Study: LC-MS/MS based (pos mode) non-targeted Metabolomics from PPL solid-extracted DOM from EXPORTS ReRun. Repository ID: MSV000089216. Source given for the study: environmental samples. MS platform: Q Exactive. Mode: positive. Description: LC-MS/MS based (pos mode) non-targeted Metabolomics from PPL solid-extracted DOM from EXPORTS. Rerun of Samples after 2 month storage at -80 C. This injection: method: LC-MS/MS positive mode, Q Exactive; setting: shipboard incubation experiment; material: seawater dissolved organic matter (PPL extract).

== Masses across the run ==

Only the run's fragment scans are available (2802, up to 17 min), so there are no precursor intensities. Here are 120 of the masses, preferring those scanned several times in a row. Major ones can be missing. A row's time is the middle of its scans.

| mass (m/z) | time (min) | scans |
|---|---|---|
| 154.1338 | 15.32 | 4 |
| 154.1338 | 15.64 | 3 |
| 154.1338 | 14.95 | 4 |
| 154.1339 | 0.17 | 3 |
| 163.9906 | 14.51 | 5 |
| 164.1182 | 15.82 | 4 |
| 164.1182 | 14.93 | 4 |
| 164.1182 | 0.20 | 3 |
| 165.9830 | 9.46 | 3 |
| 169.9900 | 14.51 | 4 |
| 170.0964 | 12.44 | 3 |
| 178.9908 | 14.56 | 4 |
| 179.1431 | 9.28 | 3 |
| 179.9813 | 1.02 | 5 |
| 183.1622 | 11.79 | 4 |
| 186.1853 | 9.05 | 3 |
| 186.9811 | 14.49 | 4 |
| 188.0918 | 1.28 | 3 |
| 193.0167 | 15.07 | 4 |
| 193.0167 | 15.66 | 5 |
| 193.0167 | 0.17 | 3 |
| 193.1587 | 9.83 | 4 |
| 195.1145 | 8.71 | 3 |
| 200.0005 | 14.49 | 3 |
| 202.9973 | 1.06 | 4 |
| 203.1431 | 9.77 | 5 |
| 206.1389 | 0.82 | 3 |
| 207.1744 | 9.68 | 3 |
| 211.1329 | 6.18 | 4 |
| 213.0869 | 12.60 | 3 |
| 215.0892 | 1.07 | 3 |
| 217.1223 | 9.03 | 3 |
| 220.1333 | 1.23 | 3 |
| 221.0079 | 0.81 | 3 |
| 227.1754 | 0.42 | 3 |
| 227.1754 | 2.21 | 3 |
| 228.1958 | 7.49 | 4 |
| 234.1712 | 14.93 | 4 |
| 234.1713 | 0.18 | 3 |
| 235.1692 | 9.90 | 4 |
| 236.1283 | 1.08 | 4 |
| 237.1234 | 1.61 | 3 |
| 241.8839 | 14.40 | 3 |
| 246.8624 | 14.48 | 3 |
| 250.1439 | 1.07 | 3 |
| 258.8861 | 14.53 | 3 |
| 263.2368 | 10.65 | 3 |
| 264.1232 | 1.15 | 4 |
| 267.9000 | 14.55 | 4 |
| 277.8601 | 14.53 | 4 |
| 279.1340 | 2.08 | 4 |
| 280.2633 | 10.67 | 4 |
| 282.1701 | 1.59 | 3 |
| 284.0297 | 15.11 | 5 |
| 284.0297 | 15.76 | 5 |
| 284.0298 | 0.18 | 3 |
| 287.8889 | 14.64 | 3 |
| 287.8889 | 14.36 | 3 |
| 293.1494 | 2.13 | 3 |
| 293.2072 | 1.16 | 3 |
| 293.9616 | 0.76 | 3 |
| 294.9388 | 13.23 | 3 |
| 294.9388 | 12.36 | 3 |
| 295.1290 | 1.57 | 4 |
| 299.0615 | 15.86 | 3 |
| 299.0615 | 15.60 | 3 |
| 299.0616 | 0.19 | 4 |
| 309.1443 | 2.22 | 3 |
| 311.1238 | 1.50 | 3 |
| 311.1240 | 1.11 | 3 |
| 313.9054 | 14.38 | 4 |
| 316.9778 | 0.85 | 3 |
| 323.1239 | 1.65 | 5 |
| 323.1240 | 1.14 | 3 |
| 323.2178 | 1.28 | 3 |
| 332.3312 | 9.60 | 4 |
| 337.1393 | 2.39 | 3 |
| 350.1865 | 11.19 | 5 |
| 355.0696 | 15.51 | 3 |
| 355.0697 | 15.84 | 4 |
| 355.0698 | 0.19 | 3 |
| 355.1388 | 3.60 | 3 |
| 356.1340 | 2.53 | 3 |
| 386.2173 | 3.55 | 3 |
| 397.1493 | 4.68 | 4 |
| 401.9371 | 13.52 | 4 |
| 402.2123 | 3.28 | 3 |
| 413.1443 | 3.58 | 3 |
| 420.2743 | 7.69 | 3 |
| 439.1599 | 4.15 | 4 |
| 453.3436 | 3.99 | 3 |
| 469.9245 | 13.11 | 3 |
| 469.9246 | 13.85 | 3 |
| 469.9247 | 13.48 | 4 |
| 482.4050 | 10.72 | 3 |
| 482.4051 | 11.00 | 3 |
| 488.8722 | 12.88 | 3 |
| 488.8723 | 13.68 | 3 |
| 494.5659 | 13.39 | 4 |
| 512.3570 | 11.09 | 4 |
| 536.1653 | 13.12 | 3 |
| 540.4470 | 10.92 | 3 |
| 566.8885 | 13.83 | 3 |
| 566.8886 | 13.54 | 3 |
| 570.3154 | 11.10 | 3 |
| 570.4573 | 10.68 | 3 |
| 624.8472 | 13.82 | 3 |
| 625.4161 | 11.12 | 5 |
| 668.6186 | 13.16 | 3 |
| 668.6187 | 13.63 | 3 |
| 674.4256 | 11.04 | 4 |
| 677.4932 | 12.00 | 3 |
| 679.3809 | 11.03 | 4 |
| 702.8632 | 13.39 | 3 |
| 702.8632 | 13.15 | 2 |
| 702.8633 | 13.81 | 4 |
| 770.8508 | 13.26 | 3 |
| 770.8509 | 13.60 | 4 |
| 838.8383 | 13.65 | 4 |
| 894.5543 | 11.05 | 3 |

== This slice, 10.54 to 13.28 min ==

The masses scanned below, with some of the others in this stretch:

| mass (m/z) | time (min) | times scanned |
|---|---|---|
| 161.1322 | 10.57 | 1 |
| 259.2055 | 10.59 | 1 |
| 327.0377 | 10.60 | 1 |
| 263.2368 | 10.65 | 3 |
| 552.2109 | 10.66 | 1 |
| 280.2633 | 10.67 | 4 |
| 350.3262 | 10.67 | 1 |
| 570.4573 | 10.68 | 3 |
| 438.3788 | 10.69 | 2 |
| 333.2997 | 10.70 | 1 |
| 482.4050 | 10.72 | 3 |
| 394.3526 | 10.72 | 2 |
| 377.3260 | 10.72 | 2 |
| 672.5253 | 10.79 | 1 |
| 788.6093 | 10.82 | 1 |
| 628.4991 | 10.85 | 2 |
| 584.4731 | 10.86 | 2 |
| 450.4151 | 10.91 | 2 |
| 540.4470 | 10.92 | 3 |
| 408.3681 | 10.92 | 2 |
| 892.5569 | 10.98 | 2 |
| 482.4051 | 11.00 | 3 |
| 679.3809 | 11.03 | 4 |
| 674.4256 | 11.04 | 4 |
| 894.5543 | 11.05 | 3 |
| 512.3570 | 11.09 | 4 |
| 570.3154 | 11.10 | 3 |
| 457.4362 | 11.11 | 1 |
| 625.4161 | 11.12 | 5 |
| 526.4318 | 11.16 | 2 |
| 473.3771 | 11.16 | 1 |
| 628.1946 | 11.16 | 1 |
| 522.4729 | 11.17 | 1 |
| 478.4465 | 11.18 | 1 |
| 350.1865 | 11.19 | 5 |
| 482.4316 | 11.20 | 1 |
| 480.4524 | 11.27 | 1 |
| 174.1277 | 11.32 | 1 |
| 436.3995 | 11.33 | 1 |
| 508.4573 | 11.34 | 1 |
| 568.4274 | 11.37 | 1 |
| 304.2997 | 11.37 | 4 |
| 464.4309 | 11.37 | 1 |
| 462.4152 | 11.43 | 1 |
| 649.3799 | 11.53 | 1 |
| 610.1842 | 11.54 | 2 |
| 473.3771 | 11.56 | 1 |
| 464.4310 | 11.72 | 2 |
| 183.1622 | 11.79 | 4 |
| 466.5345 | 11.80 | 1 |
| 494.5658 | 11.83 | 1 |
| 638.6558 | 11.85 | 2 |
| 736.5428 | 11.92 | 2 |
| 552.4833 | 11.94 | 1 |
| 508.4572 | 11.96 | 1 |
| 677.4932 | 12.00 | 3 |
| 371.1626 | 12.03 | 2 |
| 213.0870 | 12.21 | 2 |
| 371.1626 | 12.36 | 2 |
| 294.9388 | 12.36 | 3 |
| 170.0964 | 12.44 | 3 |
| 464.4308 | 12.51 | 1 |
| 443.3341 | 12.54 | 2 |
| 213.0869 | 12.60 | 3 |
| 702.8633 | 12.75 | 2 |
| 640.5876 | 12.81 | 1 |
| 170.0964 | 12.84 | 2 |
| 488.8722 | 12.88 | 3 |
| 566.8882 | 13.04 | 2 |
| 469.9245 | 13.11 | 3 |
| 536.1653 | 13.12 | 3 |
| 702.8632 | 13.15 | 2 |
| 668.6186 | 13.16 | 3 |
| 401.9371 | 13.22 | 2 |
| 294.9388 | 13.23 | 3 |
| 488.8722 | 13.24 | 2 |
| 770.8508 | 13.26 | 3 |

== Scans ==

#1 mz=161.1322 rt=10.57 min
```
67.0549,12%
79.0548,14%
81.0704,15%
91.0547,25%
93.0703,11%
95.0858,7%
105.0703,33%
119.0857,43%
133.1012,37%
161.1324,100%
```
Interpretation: Assigned product ions: 133.1012 C10H13+, 119.0857 C9H11+, 105.0703 C8H9+, 91.0547 C7H7+, 81.0704 C6H9+, 79.0548 C6H7+. The ion is C12H17+. Possibly formed in the source.

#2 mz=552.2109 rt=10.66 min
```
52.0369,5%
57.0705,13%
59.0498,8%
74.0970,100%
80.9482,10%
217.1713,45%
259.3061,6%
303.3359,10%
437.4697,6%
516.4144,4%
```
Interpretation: Small ions: 74.0970 C4H12N+, 57.0705 C4H9+.

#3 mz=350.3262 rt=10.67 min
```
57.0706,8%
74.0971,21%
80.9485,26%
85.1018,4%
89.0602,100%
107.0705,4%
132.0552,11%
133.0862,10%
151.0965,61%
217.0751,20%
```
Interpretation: Assigned product ions: 151.0965 C6H15O4+, 57.0706 C4H9+. The ion is C19H44NO4+. Likely class: Organooxygen compounds.

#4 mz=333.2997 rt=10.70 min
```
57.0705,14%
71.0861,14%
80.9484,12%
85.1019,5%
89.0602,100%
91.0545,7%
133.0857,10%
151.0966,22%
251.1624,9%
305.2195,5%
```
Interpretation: [M+H]+ of C19H40O4; a weak lead is 2-[2-(2-tridecoxyethoxy)ethoxy]ethanol, CCCCCCCCCCCCCOCCOCCOCCO or something close to it. Likely class: Organooxygen compounds.

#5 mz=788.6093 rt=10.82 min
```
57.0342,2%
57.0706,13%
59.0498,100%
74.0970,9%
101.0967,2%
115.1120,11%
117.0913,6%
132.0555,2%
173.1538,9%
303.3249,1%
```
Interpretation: Assigned product ions: 173.1538 C10H21O2+, 117.0913 C6H13O2+, 115.1120 C7H15O+, 59.0498 C3H7O+, 57.0706 C4H9+. C40H86NO13+; most likely C40H82O13 as [M+NH4]+. No structure assigned. Likely class: Organooxygen compounds.
Ranked candidates for C40H82O13 [M+NH4]+:
CCCCOCC(C)OCC(C)OCC(C)OCC(C)OCC(C)OCC(C)OCC(C)OCC(C)OCC(C)OCC(C)OCC(C)OCC(C)O 0.25
CCCCOC(C)COC(C)COC(C)COC(C)COC(C)COC(C)COC(C)COC(C)COC(C)COC(C)COC(C)COC(C)CO 0.15
not listed 0.60

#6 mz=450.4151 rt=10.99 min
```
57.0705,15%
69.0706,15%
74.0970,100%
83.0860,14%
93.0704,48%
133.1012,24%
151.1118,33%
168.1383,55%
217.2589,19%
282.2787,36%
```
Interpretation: Small ions: 168.1383 C10H18NO+, 151.1118 C10H15O+, 133.1012 C10H13+, 93.0704 C7H9+, 74.0970 C4H12N+.

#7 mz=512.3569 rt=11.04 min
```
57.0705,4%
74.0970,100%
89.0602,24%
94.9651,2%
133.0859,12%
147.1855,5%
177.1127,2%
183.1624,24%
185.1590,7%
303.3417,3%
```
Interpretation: Small ions: 133.0859 C6H13O3+, 89.0602 C4H9O2+, 74.0970 C4H12N+. Tentative formulas, best first: C28H50NO7+ 0.26.

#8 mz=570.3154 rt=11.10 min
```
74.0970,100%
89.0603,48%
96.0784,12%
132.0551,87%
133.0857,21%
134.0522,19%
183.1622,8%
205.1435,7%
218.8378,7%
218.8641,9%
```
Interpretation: Small ions: 89.0603 C4H9O2+, 74.0970 C4H12N+. Tentative formulas, best first: C27H50NNaO8P+ 0.49.

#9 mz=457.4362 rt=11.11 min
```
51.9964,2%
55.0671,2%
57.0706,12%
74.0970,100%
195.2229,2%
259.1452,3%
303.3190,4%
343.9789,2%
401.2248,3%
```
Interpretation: Small ions: 74.0970 C4H12N+. Tentative formulas, best first: C27H57N2O3+ 0.42.

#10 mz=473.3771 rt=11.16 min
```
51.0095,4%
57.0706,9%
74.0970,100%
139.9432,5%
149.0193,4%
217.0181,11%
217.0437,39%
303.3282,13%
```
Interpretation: Small ions: 74.0970 C4H12N+. Tentative formulas, best first: C26H53N2O3S+ 0.21.

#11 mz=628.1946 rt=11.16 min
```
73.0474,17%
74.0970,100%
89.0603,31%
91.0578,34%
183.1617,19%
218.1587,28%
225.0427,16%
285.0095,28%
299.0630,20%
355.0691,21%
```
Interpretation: Reads as siloxane background ion.

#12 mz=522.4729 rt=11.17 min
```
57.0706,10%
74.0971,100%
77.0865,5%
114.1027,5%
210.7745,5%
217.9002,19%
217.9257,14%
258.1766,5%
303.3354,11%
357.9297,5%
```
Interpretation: Small ions: 114.1027 C5H12N3+, 74.0971 C4H12N+.

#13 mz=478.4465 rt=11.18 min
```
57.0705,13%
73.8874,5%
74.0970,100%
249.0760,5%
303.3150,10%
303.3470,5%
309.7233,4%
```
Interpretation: Small ions: 74.0970 C4H12N+, 57.0705 C4H9+.

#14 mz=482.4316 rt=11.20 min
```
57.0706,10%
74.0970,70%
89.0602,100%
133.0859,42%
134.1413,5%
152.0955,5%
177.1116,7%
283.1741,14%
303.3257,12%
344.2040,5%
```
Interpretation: Small ions: 133.0859 C6H13O3+, 89.0602 C4H9O2+, 74.0970 C4H12N+.

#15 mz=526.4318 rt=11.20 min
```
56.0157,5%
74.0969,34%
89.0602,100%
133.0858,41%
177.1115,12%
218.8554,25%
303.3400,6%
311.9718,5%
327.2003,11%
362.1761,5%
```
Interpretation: The ion is C27H60NO8+. Likely class: Organooxygen compounds. A better scan would help confirm this.

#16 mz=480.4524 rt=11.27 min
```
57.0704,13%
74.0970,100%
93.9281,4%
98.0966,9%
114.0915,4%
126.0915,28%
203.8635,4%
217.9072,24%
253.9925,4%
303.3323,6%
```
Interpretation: Tentative formulas, best first: C29H58N3O2+ 0.52. Top candidate: [M+H]+ of C29H57N3O2. Assuming C29H58N3O2+: fragment formulas: 126.0915 C7H12NO+, 114.0915 C6H12NO+, 98.0966 C6H12N+, 74.0970 C4H12N+, 57.0704 C4H9+.

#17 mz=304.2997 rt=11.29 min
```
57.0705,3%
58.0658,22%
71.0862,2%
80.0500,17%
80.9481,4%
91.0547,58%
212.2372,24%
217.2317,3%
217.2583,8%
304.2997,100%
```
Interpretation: Assigned ions: 212.2372 C14H30N+, 91.0547 C7H7+, 80.0500 C5H6N+, 58.0658 C3H8N+. [M]+ of C21H38N; a weak lead is Benzododecinium, CCCCCCCCCCCC[N+](C)(C)Cc1ccccc1 or something close to it.

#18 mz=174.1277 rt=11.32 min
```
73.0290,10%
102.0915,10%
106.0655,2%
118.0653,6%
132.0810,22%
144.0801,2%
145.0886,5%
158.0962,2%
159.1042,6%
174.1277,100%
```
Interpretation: Precursor loses C3H6 to 132.0810, C4H8 to 118.0653. Fragments: 158.0962 C11H12N+, 132.0810 C9H10N+, 118.0653 C8H8N+, 106.0655 C7H8N+. [M+H]+ of C12H15N, probably 2,2,4-Trimethyl-1,2-dihydroquinoline, CC1=CC(C)(C)Nc2ccccc21. Likely class: Quinolines and derivatives.
Ranked candidates for C12H15N [M+H]+:
2,2,4-Trimethyl-1,2-dihydroquinoline, CC1=CC(C)(C)Nc2ccccc21 0.76
not listed 0.24

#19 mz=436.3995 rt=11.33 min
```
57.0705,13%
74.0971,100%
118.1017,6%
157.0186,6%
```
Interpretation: The ion is C24H54NO5+. Likely class: Organooxygen compounds. A better scan would help confirm this.

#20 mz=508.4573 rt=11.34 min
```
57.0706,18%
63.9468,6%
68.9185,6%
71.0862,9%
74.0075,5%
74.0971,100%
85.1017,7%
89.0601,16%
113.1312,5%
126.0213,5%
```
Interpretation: Small ions: 89.0601 C4H9O2+, 85.1017 C6H13+, 74.0971 C4H12N+.

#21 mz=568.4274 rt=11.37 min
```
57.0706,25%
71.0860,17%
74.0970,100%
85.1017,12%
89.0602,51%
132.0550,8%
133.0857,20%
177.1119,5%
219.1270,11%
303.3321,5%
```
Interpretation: Small ions: 133.0857 C6H13O3+, 89.0602 C4H9O2+, 85.1017 C6H13+, 74.0970 C4H12N+, 71.0860 C5H11+.

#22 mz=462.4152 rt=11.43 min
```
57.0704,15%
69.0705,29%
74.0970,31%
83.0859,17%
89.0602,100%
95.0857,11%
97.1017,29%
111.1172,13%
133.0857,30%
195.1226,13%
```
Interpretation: Fragment formulas: 195.1226 C8H19O5+, 111.1172 C8H15+, 97.1017 C7H13+, 83.0859 C6H11+, 69.0705 C5H9+, 57.0704 C4H9+. The ion is C26H56NO5+. Likely class: Organooxygen compounds.

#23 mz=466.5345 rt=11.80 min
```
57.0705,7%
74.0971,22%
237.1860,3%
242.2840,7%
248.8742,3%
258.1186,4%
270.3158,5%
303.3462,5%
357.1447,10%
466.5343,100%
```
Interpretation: Fragment formulas: 74.0971 C4H12N+, 57.0705 C4H9+. The ion is C32H68N+. Likely class: Organonitrogen compounds.

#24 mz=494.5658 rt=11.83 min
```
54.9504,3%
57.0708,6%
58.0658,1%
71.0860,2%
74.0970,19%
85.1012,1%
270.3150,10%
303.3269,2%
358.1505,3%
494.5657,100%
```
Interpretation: Fragment formulas: 85.1012 C6H13+, 74.0970 C4H12N+, 71.0860 C5H11+, 57.0708 C4H9+. The ion is C34H72N+. Likely class: Organonitrogen compounds.
Ranked candidates:
Dihexadecyldimethylammonium, CCCCCCCCCCCCCCCC[N+](C)(C)CCCCCCCCCCCCCCCC as [M]+ 0.07
N,N-diethyltriacontan-1-amine, CCCCCCCCCCCCCCCCCCCCCCCCCCCCCCN(CC)CC as [M+H]+ 0.06
CCCCCCCCCCCCCCCC[N+](CC)(CC)CCCCCCCCCCCCCC as [M]+ (in silico) 0.03
not listed 0.84

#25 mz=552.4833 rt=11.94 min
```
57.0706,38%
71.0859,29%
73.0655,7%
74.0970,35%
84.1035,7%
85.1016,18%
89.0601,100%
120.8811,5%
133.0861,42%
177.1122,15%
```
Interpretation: Assigned product ions: 85.1016 C6H13+, 73.0655 C4H9O+, 71.0859 C5H11+, 57.0706 C4H9+. The ion is C30H66NO7+. Likely class: Organooxygen compounds.

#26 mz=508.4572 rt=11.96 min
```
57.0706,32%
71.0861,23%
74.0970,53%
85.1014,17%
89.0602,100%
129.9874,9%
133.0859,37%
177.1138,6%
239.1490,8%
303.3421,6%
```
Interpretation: The ion is C28H62NO6+. Likely class: Organooxygen compounds.

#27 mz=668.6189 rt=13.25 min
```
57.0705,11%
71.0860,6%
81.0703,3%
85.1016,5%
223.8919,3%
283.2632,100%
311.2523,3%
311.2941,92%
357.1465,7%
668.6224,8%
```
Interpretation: Fragments: 283.2632 C18H35O2+, 57.0705 C4H9+. Tentative composition C41H82NO5+.

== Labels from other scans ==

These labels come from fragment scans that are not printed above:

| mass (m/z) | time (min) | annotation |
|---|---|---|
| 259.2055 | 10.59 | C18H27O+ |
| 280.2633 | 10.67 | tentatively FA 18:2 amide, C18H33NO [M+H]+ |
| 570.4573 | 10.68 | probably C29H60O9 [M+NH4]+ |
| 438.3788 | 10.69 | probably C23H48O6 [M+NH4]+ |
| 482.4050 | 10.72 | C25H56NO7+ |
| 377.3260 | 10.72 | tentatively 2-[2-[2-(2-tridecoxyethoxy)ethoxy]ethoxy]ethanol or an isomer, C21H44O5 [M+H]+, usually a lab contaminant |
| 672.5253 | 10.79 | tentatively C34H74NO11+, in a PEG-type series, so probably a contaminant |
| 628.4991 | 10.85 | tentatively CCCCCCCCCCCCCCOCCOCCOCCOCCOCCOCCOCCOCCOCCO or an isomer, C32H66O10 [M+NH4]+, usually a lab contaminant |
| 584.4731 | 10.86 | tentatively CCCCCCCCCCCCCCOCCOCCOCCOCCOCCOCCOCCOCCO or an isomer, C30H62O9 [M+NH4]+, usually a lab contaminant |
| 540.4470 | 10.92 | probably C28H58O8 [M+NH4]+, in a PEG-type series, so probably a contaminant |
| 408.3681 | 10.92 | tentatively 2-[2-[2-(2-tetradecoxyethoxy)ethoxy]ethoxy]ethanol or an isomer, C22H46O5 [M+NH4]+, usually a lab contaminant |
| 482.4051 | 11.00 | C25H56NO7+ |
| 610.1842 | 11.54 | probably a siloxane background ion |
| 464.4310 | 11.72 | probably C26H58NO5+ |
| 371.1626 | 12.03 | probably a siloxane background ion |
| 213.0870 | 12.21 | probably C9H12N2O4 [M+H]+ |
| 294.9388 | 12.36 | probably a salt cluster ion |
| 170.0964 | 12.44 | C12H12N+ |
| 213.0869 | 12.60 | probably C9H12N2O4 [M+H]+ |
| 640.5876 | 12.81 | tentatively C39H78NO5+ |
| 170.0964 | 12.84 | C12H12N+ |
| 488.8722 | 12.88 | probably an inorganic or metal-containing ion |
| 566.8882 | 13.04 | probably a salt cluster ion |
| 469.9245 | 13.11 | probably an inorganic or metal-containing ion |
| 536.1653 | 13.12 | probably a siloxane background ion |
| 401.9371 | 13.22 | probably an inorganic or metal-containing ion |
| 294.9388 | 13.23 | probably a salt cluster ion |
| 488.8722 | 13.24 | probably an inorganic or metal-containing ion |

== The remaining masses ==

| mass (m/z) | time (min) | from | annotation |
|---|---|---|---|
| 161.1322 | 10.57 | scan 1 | C12H17+ |
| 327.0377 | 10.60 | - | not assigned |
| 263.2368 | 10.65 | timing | probably [M+H-NH3]+ of the molecule that gives 280.2633 (tentatively FA 18:2 amide) |
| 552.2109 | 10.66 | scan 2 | not assigned |
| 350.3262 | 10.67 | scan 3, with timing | probably [M+NH4]+ of the molecule that gives 333.2997 (tentatively 2-[2-(2-tridecoxyethoxy)ethoxy]ethanol or an isomer), usually a lab contaminant |
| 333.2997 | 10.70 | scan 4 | tentatively 2-[2-(2-tridecoxyethoxy)ethoxy]ethanol or an isomer, C19H40O4 [M+H]+, usually a lab contaminant |
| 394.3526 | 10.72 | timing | probably [M+NH4]+ of the molecule that gives 377.3260 (C21H44O5), usually a lab contaminant |
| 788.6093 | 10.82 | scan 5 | probably C40H82O13 [M+NH4]+ |
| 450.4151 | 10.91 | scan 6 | not assigned |
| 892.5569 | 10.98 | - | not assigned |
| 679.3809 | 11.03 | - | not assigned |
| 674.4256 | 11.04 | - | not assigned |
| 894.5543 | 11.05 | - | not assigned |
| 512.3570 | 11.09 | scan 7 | not assigned |
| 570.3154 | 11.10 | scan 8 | not assigned |
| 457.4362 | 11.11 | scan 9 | not assigned |
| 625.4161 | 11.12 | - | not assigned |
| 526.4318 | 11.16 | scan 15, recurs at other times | probably C27H60NO8+ (perhaps background, or a peak's tail) |
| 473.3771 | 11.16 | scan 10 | not assigned |
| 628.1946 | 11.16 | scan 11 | probably a siloxane background ion |
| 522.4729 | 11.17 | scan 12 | not assigned |
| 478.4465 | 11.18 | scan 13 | not assigned |
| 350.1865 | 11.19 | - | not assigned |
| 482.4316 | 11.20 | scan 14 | not assigned |
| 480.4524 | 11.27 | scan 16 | not assigned |
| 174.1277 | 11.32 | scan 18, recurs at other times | likely 2,2,4-Trimethyl-1,2-dihydroquinoline, C12H15N [M+H]+, usually a lab contaminant (perhaps background, or a peak's tail) |
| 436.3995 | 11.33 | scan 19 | probably C24H54NO5+ |
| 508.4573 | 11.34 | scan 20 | not assigned |
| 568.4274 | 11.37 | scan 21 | not assigned |
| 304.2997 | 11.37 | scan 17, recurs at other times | tentatively Benzododecinium or an isomer, C21H38N [M]+, usually a lab contaminant (perhaps background, or a peak's tail) |
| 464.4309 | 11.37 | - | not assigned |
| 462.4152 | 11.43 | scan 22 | C26H56NO5+ |
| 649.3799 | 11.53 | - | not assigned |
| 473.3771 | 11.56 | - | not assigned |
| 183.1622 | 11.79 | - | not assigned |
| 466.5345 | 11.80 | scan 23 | C32H68N+ |
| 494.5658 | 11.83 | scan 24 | C34H72N+ |
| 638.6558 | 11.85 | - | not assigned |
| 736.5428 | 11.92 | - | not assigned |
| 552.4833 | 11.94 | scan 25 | C30H66NO7+ |
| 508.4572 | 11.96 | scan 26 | C28H62NO6+ |
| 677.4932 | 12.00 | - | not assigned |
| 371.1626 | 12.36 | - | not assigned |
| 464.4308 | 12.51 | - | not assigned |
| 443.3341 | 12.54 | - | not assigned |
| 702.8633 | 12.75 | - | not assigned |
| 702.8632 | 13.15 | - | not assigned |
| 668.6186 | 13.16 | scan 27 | tentatively C41H82NO5+ |
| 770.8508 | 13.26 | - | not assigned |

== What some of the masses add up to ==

- At 10.67 min, 2 masses probably come from one molecule, tentatively FA 18:2 amide (C18H33NO): 280.2633 [M+H]+ and 263.2368 [M+H-NH3]+.
- At 10.70 min, 2 masses probably come from one molecule, tentatively 2-[2-(2-tridecoxyethoxy)ethoxy]ethanol or an isomer (C19H40O4), usually a lab contaminant: 333.2997 [M+H]+ and 350.3262 [M+NH4]+.
- At 10.72 min, 2 masses probably come from one molecule, tentatively 2-[2-[2-(2-tridecoxyethoxy)ethoxy]ethoxy]ethanol or an isomer (C21H44O5), usually a lab contaminant: 377.3260 [M+H]+ and 394.3526 [M+NH4]+.